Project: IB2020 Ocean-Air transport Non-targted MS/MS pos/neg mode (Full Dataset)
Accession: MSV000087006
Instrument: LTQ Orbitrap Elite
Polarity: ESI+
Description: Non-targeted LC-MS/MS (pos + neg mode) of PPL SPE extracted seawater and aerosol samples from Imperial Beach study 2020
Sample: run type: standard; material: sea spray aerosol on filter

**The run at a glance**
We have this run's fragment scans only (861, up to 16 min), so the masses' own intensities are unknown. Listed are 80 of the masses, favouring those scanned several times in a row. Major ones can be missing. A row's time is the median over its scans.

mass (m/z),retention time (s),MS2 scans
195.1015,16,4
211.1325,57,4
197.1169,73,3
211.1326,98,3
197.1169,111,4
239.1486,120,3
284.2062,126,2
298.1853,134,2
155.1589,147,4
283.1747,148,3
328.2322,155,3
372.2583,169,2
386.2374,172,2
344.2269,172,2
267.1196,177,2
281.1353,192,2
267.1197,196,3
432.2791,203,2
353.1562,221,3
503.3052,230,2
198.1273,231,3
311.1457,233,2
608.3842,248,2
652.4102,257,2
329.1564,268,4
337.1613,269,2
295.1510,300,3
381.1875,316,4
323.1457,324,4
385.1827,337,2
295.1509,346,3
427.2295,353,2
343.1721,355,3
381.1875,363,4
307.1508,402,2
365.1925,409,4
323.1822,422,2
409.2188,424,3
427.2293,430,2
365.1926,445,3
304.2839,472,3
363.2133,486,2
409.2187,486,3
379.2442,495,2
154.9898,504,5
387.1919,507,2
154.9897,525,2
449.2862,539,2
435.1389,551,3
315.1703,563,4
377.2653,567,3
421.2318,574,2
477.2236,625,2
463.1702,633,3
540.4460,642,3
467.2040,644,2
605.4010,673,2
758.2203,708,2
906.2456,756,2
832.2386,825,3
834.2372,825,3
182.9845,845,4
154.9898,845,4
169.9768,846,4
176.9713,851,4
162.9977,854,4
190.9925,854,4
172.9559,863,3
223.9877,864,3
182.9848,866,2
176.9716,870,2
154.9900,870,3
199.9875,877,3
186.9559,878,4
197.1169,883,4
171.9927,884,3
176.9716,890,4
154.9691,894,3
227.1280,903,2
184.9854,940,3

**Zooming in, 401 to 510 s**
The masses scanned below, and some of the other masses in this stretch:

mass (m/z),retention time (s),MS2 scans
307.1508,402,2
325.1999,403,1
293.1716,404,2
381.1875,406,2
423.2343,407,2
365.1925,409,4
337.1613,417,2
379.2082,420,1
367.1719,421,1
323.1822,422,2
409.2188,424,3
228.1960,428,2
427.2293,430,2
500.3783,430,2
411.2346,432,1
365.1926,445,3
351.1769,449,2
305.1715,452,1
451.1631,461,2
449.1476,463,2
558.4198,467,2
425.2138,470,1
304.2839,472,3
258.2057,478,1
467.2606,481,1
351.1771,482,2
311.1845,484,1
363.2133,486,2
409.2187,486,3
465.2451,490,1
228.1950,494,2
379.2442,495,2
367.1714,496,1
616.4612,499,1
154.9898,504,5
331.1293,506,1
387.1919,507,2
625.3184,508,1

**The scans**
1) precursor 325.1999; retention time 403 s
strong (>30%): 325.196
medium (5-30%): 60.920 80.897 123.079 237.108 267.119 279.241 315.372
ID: Composition C18H29O5+; not identified further. This scan alone may not settle the call.

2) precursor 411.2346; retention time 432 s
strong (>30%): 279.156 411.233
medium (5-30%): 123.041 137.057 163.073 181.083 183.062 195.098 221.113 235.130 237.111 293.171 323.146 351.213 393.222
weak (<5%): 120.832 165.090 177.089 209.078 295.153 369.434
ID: Best ion formula, uncertain: C20H36NaO7+. Another ion of the same compound would help confirm this.
Assigned peaks:
m/z 411.233 C20H36NaO7+ (precursor)
m/z 393.222 C20H34NaO6+
m/z 351.213 C18H32NaO5+
m/z 323.146 C15H24NaO6+
m/z 293.171 C15H26NaO4+
m/z 279.156 C14H24NaO4+
m/z 235.130 C12H20NaO3+
m/z 195.098 C9H16NaO3+
m/z 183.062 C7H12NaO4+
m/z 181.083 C8H14NaO3+
m/z 177.089 C9H14NaO2+
m/z 163.073 C8H12NaO2+
m/z 137.057 C6H10NaO2+
m/z 123.041 C5H8NaO2+

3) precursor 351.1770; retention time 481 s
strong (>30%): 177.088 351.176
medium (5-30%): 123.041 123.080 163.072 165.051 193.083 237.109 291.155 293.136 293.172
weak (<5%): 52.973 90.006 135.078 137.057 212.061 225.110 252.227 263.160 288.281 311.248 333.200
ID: Best ion formula, uncertain: C17H28NaO6+.
Assigned peaks:
m/z 351.176 C17H28NaO6+ (precursor)
m/z 293.172 C15H26NaO4+
m/z 293.136 C14H22NaO5+
m/z 291.155 C15H24NaO4+
m/z 263.160 C14H24NaO3+
m/z 237.109 C11H18NaO4+
m/z 225.110 C10H18NaO4+
m/z 193.083 C9H14NaO3+
m/z 177.088 C9H14NaO2+
m/z 165.051 C7H10NaO3+
m/z 163.072 C8H12NaO2+
m/z 137.057 C6H10NaO2+
m/z 135.078 C7H12NaO+
m/z 123.080 C8H11O+
m/z 123.041 C5H8NaO2+

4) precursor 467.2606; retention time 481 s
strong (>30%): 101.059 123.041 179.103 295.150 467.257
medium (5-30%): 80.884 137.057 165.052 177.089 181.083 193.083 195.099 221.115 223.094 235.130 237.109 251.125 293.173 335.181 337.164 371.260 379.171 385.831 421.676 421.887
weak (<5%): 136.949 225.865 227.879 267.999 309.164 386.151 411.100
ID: C23H40NaO8+; most likely C23H40O8 as [M+Na]+. No structure assigned.
Assigned peaks:
m/z 467.257 C23H40NaO8+ (precursor)
m/z 379.171 C18H28NaO7+
m/z 335.181 C17H28NaO5+
m/z 295.150 C14H24NaO5+
m/z 293.173 C17H25O4+
m/z 251.125 C12H20NaO4+
m/z 237.109 C11H18NaO4+
m/z 235.130 C12H20NaO3+
m/z 223.094 C10H16NaO4+
m/z 221.115 C11H18NaO3+
m/z 195.099 C9H16NaO3+
m/z 193.083 C9H14NaO3+
m/z 181.083 C8H14NaO3+
m/z 179.103 C9H16NaO2+
m/z 165.052 C7H10NaO3+
m/z 137.057 C6H10NaO2+
m/z 123.041 C5H8NaO2+
m/z 101.059 C5H9O2+

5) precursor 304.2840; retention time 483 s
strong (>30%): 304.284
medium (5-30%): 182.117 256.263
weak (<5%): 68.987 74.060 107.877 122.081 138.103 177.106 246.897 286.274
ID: Best ion formula, uncertain: C17H38NO3+. This scan alone may not settle the call.
Assigned peaks:
m/z 304.284 C17H38NO3+ (precursor)
m/z 256.263 C16H34NO+
m/z 122.081 C4H12NO3+
m/z 74.060 C3H8NO+

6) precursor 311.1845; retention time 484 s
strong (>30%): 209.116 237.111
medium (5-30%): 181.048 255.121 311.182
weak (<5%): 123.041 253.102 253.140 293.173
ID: C17H27O5+; most likely C17H26O5 as [M+H]+. No structure assigned.
Assigned peaks:
m/z 311.182 C17H27O5+ (precursor)
m/z 255.121 C13H19O5+
m/z 237.111 C13H17O4+
m/z 209.116 C12H17O3+
m/z 181.048 C9H9O4+

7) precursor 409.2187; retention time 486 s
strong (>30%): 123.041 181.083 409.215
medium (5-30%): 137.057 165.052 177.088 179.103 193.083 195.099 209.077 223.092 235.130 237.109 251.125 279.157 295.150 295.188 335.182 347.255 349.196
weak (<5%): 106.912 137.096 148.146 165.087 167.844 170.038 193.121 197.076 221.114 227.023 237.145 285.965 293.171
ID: Tentative formulas, best first: C20H34NaO7+ 0.26. Neutral losses: C2H4O2 to 349.196.

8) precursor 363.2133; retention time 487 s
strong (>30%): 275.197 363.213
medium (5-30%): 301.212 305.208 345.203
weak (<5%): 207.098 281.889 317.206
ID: C19H32NaO5+; most likely C19H32O5 as [M+Na]+. No structure assigned.
Assigned peaks:
m/z 363.213 C19H32NaO5+ (precursor)
m/z 345.203 C19H30NaO4+
m/z 305.208 C17H30NaO3+
m/z 301.212 C18H30NaO2+
m/z 275.197 C16H28NaO2+
m/z 207.098 C10H16NaO3+

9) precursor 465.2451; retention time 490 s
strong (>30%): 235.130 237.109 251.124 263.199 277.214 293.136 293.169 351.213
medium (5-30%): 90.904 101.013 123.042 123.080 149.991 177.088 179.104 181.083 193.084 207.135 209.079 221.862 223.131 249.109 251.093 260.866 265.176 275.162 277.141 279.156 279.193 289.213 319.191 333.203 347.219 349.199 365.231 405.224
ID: Best ion formula, uncertain: C23H38NaO8+. This scan alone may not settle the call.
Assigned peaks:
m/z 405.224 C21H34NaO6+
m/z 365.231 C21H33O5+
m/z 351.213 C18H32NaO5+
m/z 349.199 C20H29O5+
m/z 347.219 C21H31O4+
m/z 333.203 C18H30NaO4+
m/z 293.136 C16H21O5+
m/z 289.213 C17H30NaO2+
m/z 279.156 C14H24NaO4+
m/z 275.162 C17H23O3+
m/z 265.176 C14H26NaO3+
m/z 263.199 C17H27O2+
m/z 251.124 C12H20NaO4+
m/z 249.109 C12H18NaO4+
m/z 237.109 C11H18NaO4+
m/z 235.130 C12H20NaO3+
m/z 223.131 C13H19O3+
m/z 209.079 C11H13O4+
m/z 207.135 C11H20NaO2+
m/z 181.083 C8H14NaO3+
m/z 179.104 C9H16NaO2+
m/z 177.088 C9H14NaO2+
m/z 123.080 C8H11O+
m/z 123.042 C5H8NaO2+

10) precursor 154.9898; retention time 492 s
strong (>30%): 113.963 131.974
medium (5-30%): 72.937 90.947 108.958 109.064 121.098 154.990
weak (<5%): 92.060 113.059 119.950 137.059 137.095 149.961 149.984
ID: Likely inorganic or metal-containing ion.

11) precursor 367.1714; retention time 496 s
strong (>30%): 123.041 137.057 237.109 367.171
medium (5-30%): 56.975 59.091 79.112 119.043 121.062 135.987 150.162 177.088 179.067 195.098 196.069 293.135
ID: Best ion formula, uncertain: C17H28NaO7+.
Assigned peaks:
m/z 367.171 C17H28NaO7+ (precursor)
m/z 293.135 C14H22NaO5+
m/z 237.109 C11H18NaO4+
m/z 195.098 C9H16NaO3+
m/z 179.067 C8H12NaO3+
m/z 177.088 C9H14NaO2+
m/z 137.057 C6H10NaO2+
m/z 123.041 C5H8NaO2+
m/z 121.062 C6H10NaO+

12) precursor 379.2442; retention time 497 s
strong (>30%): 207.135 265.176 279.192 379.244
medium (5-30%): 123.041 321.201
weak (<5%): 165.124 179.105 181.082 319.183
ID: C20H36NaO5+; most likely C20H36O5 as [M+Na]+. No structure assigned.
Assigned peaks:
m/z 379.244 C20H36NaO5+ (precursor)
m/z 279.192 C15H28NaO3+
m/z 265.176 C14H26NaO3+
m/z 207.135 C11H20NaO2+
m/z 165.124 C9H18NaO+
m/z 123.041 C5H8NaO2+
Possible structures for C20H36O5 [M+Na]+ (probability):
CCC1OC(=O)C(C)C(O)C(C)C(O)C(C)CC(C)C(=O)CCC1C, p=0.34
CCC1OC(=O)C(C)C(O)C(C)C(O)C(C)CCC(=O)C(C)CC1C, p=0.15
CCC1OC(=O)C(C)C(O)C(C)CC(C)CCC(=O)C(C)C(O)C1C, p=0.07
CCC1OC(=O)C(C)C(O)C(C)CC(C)CC(C)C(=O)CC(O)C1C, p=0.05
other, p=0.39

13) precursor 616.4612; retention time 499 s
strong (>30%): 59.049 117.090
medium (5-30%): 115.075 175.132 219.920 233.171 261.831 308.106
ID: [M+NH4]+ of C30H62O11, probably PPG (10), CC(O)COC(C)COC(C)COC(C)COC(C)COC(C)COC(C)COC(C)COC(C)COC(C)CO. Class: Organooxygen compounds.
Assigned peaks:
m/z 175.132 C9H19O3+
m/z 117.090 C6H13O2+
m/z 115.075 C6H11O2+
m/z 59.049 C3H7O+
Possible structures for C30H62O11 [M+NH4]+ (probability):
PPG (10), CC(O)COC(C)COC(C)COC(C)COC(C)COC(C)COC(C)COC(C)COC(C)COC(C)CO, p=0.80
CC(O)COC(C)COC(C)COC(C)COC(C)COCC(C)OCC(C)OCC(C)OCC(C)OCC(C)O, p=0.06
other, p=0.14

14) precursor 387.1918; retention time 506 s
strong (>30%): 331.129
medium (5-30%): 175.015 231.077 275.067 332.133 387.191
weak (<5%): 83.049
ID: Best ion formula, uncertain: C21H27N2O5+. This scan alone may not settle the call.

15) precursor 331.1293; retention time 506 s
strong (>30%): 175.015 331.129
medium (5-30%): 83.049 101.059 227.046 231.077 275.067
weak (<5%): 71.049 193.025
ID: Best ion formula, uncertain: C15H24O6P+.
Assigned peaks:
m/z 331.129 C15H24O6P+ (precursor)
m/z 275.067 C11H16O6P+
m/z 231.077 C10H16O4P+
m/z 227.046 C10H12O4P+
m/z 193.025 C6H10O5P+
m/z 175.015 C6H8O4P+
m/z 101.059 C5H9O2+
m/z 83.049 C5H7O+
m/z 71.049 C4H7O+
Possible structures for C15H23O6P [M+H]+ (probability):
CCCCOP(=O)(OCC1(CO)COC1)Oc1ccccc1 (in silico), p=0.15
other, p=0.85

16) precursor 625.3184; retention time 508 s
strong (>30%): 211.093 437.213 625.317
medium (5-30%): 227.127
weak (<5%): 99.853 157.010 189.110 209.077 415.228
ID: Best ion formula, uncertain: C30H50NaO12+.
Assigned peaks:
m/z 625.317 C30H50NaO12+ (precursor)
m/z 437.213 C21H34NaO8+
m/z 415.228 C19H36NaO8+
m/z 227.127 C12H19O4+
m/z 211.093 C9H16NaO4+

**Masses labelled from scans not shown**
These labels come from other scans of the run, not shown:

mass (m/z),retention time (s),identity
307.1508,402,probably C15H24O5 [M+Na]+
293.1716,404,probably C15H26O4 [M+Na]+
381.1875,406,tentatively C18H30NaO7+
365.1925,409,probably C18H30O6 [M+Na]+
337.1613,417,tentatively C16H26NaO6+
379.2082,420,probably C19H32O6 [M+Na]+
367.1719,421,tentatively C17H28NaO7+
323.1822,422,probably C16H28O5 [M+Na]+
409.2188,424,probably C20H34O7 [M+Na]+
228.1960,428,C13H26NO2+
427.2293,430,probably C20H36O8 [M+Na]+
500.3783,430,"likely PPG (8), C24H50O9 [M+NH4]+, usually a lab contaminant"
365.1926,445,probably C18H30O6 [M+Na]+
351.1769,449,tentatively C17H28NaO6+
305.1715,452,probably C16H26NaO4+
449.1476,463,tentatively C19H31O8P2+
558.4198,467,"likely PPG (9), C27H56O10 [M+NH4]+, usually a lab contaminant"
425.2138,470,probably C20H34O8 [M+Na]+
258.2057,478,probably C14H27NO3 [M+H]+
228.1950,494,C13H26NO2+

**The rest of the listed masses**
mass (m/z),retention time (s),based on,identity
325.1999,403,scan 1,probably C18H29O5+
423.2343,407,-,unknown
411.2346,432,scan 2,tentatively C20H36NaO7+
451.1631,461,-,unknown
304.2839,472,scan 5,tentatively C17H38NO3+
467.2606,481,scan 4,probably C23H40O8 [M+Na]+
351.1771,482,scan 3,tentatively C17H28NaO6+
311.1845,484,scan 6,probably C17H26O5 [M+H]+
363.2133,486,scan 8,probably C19H32O5 [M+Na]+
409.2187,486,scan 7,unknown
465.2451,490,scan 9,tentatively C23H38NaO8+
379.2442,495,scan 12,probably C20H36O5 [M+Na]+
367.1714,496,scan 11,tentatively C17H28NaO7+
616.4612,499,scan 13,"likely PPG (10), C30H62O11 [M+NH4]+, usually a lab contaminant"
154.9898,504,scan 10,probably an inorganic or metal-containing ion
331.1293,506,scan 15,tentatively C15H24O6P+
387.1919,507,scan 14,tentatively C21H27N2O5+
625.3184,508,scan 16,tentatively C30H50NaO12+